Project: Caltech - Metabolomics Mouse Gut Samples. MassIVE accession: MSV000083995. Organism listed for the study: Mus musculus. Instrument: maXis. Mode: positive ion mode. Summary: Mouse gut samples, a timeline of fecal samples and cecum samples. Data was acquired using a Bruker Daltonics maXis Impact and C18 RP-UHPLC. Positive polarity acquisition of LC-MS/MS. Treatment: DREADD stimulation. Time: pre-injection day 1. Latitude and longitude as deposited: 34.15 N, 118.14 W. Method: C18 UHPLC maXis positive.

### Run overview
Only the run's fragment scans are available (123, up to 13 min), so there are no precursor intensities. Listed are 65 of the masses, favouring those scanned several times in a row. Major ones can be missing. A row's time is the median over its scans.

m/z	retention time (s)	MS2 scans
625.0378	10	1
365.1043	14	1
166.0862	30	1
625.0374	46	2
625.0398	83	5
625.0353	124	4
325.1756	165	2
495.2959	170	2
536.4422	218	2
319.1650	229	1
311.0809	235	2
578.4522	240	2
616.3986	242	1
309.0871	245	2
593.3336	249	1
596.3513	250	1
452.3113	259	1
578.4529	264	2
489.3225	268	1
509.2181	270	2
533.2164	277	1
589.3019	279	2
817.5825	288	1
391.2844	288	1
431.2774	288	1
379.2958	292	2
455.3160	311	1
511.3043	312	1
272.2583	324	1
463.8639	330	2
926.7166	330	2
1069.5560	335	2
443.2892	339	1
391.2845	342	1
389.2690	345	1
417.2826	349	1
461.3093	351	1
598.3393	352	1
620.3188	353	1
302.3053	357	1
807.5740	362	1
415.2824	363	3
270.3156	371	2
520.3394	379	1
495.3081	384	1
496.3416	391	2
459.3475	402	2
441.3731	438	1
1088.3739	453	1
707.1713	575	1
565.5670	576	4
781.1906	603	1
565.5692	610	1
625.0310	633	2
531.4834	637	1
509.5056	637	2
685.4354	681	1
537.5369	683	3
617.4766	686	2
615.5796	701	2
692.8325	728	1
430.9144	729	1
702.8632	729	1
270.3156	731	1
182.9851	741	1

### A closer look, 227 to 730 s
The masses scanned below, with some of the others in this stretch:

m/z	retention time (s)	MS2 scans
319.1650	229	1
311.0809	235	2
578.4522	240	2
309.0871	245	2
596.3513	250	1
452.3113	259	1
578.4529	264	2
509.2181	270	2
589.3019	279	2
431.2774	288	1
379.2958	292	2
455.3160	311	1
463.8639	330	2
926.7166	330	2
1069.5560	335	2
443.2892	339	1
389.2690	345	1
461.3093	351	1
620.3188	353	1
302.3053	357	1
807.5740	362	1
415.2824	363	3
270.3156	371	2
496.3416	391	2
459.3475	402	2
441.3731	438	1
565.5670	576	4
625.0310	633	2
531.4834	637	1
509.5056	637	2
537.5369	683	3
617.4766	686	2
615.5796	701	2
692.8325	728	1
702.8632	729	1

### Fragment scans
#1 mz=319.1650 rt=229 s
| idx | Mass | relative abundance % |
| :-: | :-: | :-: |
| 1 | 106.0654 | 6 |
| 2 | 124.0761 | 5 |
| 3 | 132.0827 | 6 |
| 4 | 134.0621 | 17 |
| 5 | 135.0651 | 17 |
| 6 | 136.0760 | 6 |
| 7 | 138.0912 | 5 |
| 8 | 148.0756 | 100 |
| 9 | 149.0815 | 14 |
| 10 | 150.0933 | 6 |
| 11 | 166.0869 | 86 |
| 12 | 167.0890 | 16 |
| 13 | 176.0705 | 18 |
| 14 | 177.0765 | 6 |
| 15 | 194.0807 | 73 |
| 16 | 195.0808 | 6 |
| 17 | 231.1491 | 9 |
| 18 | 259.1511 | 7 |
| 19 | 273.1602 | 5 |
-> Ion C17H23N2O4+, likely [M+H]+ of C17H22N2O4; structure open. (p = 0.88).
Peaks: 106.0654 C7H8N+; 124.0761 C7H10NO+; 135.0651 C5H11O4+; 136.0760 C8H10NO+; 138.0912 C8H12NO+; 148.0756 C9H10NO+; 166.0869 C9H12NO2+; 176.0705 C10H10NO2+; 194.0807 C10H12NO3+; 195.0808 C14H11O+; 231.1491 C14H19N2O+ (C3H4O3 lost); 273.1602 C16H21N2O2+ (CH2O2 lost)

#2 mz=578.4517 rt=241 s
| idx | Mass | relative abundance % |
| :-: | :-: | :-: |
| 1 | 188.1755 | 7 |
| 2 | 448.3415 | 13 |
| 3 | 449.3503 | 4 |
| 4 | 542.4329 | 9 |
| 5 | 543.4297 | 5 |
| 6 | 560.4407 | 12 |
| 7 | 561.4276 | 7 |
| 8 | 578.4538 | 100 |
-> Composition C33H60N3O5+; not identified further. (p = 0.99).
Peaks: 188.1755 C9H22N3O+; 448.3415 C27H46NO4+; 542.4329 C33H56N3O3+ (2 H2O lost); 560.4407 C33H58N3O4+ (H2O lost); 561.4276 C33H57N2O5+ (NH3 lost); 578.4538 precursor

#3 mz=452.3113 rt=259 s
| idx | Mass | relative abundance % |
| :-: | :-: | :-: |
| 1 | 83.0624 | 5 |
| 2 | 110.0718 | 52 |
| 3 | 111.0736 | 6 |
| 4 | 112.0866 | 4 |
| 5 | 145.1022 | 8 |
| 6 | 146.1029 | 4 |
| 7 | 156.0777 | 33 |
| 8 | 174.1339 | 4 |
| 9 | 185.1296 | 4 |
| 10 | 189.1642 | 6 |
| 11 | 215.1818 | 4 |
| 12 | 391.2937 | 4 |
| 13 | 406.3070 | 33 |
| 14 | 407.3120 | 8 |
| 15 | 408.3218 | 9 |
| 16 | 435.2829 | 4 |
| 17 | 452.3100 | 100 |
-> Ion C24H42N3O5+, likely [M+H]+ of C24H41N3O5; structure open. (p = 0.93).
Ranked candidates for C24H41N3O5 [M+H]+: O=C(O)CCCCCCCCCCCCCCCCC(=O)NC(Cc1cnc[nH]1)C(=O)O (in silico): 12%; O=C(CCCCCCCC1OC1CCCCCCCCO)NC(Cc1cnc[nH]1)C(=O)O (in silico): 4%; not listed: 84%
Peaks: 110.0718 C5H8N3+; 112.0866 C5H10N3+; 145.1022 C11H13+; 156.0777 C6H10N3O2+; 185.1296 C9H17N2O2+; 189.1642 C14H21+; 391.2937 C23H39N2O3+ (CH3NO2 lost); 406.3070 C23H40N3O3+ (CH2O2 lost); 408.3218 C23H42N3O3+ (CO2 lost); 435.2829 C24H39N2O5+ (NH3 lost); 452.3100 precursor

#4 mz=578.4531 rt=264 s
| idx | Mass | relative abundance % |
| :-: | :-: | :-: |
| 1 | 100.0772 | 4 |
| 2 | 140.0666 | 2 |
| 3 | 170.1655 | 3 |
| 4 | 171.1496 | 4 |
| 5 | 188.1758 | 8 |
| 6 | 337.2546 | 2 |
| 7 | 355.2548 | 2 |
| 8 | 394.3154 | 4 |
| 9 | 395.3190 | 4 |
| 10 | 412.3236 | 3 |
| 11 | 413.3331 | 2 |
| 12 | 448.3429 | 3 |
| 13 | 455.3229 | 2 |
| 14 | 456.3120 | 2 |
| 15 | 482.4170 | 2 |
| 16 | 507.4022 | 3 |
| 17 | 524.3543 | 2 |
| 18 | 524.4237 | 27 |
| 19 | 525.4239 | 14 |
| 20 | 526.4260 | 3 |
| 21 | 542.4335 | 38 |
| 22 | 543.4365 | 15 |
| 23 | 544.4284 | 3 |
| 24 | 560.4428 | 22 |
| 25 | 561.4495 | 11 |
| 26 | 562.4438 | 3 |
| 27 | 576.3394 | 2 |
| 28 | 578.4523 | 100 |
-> Ion C33H60N3O5+, likely [M+H]+ of C33H59N3O5; structure open. (p = 0.95).
Ranked candidates for C33H59N3O5 [M+H]+: CC(=O)NCCCCNCCCNC(=O)CCC(C)C1CCC2C3C(O)C(O)C4CC(O)CCC4(C)C3CCC12C: 19%; N-acetyl-spermidine-CA, CC(=O)NCCCCNCCCNC(=O)CCC(C)C1CCC2C3C(O)CC4CC(O)CCC4(C)C3CC(O)C12C: 18%; CC(=O)NCCCNCCCCNC(=O)CCC(C)C1CCC2C3C(O)CC4CC(O)CCC4(C)C3CC(O)C12C (in silico): 13%; not listed: 50%
Peaks: 170.1655 C9H20N3+; 171.1496 C9H19N2O+; 188.1758 C9H22N3O+; 395.3190 C24H43O4+; 448.3429 C27H46NO4+; 507.4022 C31H55O5+ (C2H5N3 lost); 524.4237 C33H54N3O2+ (3 H2O lost); 525.4239 C30H57N2O5+ (C3H3N lost); 542.4335 C33H56N3O3+ (2 H2O lost); 560.4428 C33H58N3O4+ (H2O lost); 561.4495 C33H59N3O4+•; 578.4523 precursor

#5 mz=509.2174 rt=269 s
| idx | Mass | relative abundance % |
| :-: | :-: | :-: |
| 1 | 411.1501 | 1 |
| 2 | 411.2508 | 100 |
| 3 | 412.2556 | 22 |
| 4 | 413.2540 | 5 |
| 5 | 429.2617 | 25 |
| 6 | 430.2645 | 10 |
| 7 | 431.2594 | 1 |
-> Ion C24H38NaO8S+, likely [M+Na]+ of C24H38O8S; structure open. (p = 0.99). Likely class: Steroids and steroid derivatives.
Ranked candidates for C24H38O8S [M+Na]+: CC(CCC(=O)O)C1CCC2C3C(O)CC4CC(OS(=O)(=O)O)CCC4(C)C3CC(=O)C12C (in silico): 13%; CC(CCC(=O)O)C1CCC2C3C(OS(=O)(=O)O)CC4CC(=O)CCC4(C)C3CC(O)C12C: 13%; CC(CCC(=O)O)C1CCC2C3C(=O)CC4CC(O)CCC4(C)C3CC(OS(=O)(=O)O)C12C (in silico): 3%; not listed: 71%
Peaks: 411.2508 C24H36NaO4+ (H2O4S lost); 429.2617 C24H38NaO5+ (SO3 lost)

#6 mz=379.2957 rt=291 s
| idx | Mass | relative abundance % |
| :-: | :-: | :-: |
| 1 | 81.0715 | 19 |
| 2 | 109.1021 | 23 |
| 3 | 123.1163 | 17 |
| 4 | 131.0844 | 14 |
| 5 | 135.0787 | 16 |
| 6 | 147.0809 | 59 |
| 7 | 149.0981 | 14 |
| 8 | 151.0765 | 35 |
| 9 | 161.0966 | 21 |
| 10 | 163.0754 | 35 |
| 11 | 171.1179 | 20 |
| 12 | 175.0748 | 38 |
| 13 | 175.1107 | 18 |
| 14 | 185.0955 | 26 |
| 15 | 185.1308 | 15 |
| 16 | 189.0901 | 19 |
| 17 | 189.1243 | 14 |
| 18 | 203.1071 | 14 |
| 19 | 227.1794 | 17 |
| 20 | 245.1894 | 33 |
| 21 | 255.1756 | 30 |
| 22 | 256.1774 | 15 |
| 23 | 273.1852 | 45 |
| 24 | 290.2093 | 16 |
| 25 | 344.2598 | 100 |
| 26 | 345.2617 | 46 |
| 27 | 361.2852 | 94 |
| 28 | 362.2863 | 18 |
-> Ion C22H39N2O3+, likely [M+H]+ of C22H38N2O3; structure open. (p = 0.87).
Peaks: 109.1021 C8H13+; 123.1163 C9H15+; 147.0809 C10H11O+; 151.0765 C9H11O2+; 161.0966 C11H13O+; 163.0754 C10H11O2+; 171.1179 C13H15+; 175.0748 C11H11O2+; 185.0955 C13H13O+; 189.0901 C12H13O2+; 189.1243 C8H17N2O3+; 203.1071 C13H15O2+; 245.1894 C17H25O+; 344.2598 C22H34NO2+ (H2O + NH3 lost); 361.2852 C22H37N2O2+ (H2O lost)

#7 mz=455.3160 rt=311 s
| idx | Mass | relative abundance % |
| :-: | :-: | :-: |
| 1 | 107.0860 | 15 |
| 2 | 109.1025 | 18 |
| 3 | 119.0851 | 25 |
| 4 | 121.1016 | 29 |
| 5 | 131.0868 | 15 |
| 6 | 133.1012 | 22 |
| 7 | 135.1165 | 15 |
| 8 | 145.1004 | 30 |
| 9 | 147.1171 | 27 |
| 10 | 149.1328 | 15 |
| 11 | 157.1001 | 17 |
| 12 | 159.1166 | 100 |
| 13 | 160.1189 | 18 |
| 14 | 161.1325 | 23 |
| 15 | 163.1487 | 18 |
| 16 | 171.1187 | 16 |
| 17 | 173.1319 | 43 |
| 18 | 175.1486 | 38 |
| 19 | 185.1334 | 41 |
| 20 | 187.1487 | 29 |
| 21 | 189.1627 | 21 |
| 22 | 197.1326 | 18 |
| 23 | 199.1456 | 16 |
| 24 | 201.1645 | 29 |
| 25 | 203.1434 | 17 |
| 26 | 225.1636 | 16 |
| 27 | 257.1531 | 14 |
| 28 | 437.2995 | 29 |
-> Composition C29H43O4+; not identified further. (p = 0.99).
Peaks: 107.0860 C8H11+; 109.1025 C8H13+; 119.0851 C9H11+; 121.1016 C9H13+; 131.0868 C10H11+; 133.1012 C10H13+; 135.1165 C10H15+; 145.1004 C11H13+; 147.1171 C11H15+; 149.1328 C11H17+; 159.1166 C12H15+; 161.1325 C12H17+; 163.1487 C12H19+; 173.1319 C13H17+; 175.1486 C13H19+; 185.1334 C14H17+; 187.1487 C14H19+; 189.1627 C14H21+; 197.1326 C15H17+; 201.1645 C15H21+; 203.1434 C14H19O+; 225.1636 C17H21+; 257.1531 C17H21O2+

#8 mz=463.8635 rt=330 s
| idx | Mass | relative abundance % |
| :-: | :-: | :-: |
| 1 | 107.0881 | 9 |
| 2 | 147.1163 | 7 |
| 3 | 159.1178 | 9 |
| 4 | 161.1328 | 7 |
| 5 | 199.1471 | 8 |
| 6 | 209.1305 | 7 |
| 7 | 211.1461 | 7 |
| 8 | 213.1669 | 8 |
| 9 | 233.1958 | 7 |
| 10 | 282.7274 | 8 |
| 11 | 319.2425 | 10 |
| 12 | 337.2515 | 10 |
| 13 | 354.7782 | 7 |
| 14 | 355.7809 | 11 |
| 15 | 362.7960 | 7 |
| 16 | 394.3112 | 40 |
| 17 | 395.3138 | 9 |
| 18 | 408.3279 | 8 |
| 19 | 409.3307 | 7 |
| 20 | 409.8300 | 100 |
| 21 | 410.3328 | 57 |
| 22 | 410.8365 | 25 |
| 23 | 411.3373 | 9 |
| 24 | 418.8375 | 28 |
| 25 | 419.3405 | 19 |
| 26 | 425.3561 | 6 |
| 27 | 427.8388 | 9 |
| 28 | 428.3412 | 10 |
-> Low-mass fragments fit 161.1328 C12H17+, 159.1178 C12H15+.

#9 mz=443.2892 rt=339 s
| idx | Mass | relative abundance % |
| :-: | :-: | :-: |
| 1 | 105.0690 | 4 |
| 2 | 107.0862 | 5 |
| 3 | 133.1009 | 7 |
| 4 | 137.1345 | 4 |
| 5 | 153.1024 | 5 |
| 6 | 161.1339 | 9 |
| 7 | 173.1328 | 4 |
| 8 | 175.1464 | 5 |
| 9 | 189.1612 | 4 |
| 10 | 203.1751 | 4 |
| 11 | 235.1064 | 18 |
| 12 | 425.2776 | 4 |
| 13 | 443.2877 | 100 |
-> Losses from the precursor: H2O to 425.2776. Low-mass fragments fit 173.1328 C13H17+, 133.1009 C10H13+, 107.0862 C8H11+. Tentative formulas, best first: C19H44N2O7P+, score 0.13.

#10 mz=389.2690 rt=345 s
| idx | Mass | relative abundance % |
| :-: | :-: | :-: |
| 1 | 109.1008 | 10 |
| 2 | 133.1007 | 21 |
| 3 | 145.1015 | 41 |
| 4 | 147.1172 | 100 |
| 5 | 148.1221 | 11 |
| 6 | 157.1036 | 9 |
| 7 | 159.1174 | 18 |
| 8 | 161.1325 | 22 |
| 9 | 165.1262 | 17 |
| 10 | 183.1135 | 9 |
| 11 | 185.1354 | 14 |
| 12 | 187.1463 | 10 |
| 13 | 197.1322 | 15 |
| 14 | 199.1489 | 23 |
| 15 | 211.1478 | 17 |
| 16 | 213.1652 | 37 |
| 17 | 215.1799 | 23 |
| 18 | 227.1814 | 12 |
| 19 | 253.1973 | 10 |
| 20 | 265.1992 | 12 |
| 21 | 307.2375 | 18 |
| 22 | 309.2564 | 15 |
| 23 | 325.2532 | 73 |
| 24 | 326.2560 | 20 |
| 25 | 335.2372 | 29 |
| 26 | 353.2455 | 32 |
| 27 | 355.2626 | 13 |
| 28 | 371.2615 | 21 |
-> Composition C24H37O4+; not identified further. (p = 1.00).
Peaks: 109.1008 C8H13+; 133.1007 C10H13+; 145.1015 C11H13+; 147.1172 C11H15+; 159.1174 C12H15+; 161.1325 C12H17+; 197.1322 C15H17+; 199.1489 C15H19+; 211.1478 C16H19+; 213.1652 C16H21+; 215.1799 C16H23+; 227.1814 C17H23+; 253.1973 C19H25+; 309.2564 C23H33+ (CH4O4 lost); 325.2532 C23H33O+ (CH2O2 + H2O lost); 335.2372 C24H31O+ (3 H2O lost); 353.2455 C24H33O2+ (2 H2O lost)

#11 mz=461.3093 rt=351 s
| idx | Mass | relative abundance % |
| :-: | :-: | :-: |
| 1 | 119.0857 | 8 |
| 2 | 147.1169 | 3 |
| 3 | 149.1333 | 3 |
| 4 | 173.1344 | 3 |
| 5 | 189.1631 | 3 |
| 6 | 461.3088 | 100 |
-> Best ion formula, uncertain: C22H46NaO8+. This ion alone may not settle the call. (p = 0.71).
Peaks: 119.0857 C9H11+; 147.1169 C11H15+; 149.1333 C11H17+; 461.3088 precursor

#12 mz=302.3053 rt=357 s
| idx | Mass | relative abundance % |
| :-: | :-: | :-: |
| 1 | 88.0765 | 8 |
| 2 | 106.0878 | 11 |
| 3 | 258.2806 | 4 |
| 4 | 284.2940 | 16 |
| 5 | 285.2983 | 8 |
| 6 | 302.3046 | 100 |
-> Composition C18H40NO2+; not identified further. (p = 1.00).
Peaks: 258.2806 C16H36NO+ (C2H4O lost); 284.2940 C18H38NO+ (H2O lost); 302.3046 precursor

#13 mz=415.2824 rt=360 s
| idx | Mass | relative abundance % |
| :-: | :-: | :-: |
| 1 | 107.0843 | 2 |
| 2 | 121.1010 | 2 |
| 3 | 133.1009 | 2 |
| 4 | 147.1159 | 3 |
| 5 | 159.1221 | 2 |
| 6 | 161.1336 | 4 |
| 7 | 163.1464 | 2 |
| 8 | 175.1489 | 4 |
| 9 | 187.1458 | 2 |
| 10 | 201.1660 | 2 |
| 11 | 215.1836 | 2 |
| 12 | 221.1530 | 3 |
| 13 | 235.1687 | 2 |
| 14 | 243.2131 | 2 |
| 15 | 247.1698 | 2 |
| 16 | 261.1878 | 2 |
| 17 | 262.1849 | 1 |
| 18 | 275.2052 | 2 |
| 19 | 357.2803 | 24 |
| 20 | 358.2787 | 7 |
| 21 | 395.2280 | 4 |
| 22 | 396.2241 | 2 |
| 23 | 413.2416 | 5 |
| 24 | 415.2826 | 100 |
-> [M+Na]+ of C24H40O4: ChenoDeoxyCholic acid, CC(CCC(=O)O)C1CCC2C3C(O)CC4CC(O)CCC4(C)C3CCC12C, or an isomer much like it. (p = 0.91). Likely class: Steroids and steroid derivatives.
Peaks: 121.1010 C9H13+; 133.1009 C10H13+; 147.1159 C11H15+; 161.1336 C12H17+; 175.1489 C13H19+; 247.1698 C16H23O2+; 357.2803 C24H37O2+; 415.2826 precursor

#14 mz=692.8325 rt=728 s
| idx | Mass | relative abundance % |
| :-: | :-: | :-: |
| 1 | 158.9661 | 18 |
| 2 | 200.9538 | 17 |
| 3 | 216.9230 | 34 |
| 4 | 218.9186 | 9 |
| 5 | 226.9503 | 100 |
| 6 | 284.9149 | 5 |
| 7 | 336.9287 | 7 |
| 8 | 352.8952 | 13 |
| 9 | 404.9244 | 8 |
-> Likely inorganic or metal-containing ion. (p = 0.80)

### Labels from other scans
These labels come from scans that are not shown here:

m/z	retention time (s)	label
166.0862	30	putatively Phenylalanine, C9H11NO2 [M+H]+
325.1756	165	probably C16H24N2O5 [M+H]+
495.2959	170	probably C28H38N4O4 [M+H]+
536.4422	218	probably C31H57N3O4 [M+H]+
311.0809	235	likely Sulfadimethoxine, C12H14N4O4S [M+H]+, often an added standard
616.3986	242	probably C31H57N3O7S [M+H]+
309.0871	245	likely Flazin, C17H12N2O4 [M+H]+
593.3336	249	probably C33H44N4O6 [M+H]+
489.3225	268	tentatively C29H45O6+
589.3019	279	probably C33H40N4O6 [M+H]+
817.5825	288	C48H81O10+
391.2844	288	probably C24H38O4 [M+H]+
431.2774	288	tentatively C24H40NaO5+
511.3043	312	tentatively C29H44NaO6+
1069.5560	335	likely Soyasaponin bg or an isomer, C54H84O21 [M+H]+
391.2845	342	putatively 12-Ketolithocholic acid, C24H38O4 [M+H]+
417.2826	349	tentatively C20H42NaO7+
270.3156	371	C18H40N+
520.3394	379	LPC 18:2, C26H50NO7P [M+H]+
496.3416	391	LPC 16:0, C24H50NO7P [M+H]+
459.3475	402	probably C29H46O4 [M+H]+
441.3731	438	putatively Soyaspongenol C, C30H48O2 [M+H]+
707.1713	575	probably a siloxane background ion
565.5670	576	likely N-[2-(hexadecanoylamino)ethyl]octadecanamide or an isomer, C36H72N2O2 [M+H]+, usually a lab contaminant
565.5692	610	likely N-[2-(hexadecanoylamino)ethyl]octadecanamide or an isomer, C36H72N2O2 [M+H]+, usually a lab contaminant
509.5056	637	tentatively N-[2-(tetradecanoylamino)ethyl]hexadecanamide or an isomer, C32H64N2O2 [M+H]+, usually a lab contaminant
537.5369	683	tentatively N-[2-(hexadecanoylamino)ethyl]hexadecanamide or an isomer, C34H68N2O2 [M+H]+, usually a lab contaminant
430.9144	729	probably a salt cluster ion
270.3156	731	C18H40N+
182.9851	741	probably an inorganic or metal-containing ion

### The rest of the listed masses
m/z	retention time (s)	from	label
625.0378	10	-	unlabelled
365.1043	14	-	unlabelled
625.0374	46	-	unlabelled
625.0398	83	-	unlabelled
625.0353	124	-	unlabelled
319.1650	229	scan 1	probably C17H22N2O4 [M+H]+
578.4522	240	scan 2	C33H60N3O5+
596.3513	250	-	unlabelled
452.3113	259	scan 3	probably C24H41N3O5 [M+H]+
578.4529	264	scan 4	probably C33H59N3O5 [M+H]+
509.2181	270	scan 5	probably C24H38O8S [M+Na]+
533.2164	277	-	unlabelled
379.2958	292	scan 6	probably C22H38N2O3 [M+H]+
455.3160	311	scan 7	C29H43O4+
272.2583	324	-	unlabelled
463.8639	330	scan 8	unlabelled
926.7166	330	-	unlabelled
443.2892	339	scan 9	unlabelled
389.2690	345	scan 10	C24H37O4+
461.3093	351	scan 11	tentatively C22H46NaO8+
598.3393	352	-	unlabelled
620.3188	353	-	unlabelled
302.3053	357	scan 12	C18H40NO2+
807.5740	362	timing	probably [2M+Na]+ of the molecule that gives 415.2824 (ChenoDeoxyCholic acid or an isomer)
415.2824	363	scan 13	ChenoDeoxyCholic acid or an isomer, C24H40O4 [M+Na]+
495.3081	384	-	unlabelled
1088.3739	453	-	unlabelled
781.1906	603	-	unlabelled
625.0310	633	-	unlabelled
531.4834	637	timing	probably [M+Na]+ of the molecule that gives 509.5056 (C32H64N2O2), usually a lab contaminant
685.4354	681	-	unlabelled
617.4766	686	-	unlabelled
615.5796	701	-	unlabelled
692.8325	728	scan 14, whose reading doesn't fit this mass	unlabelled
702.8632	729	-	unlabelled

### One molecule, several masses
- At 363 s, 2 masses probably come from one molecule, ChenoDeoxyCholic acid or an isomer (C24H40O4): 415.2824 [M+Na]+ and 807.5740 [2M+Na]+.
- At 637 s, 2 masses probably come from one molecule, tentatively N-[2-(tetradecanoylamino)ethyl]hexadecanamide or an isomer (C32H64N2O2), usually a lab contaminant: 509.5056 [M+H]+ and 531.4834 [M+Na]+.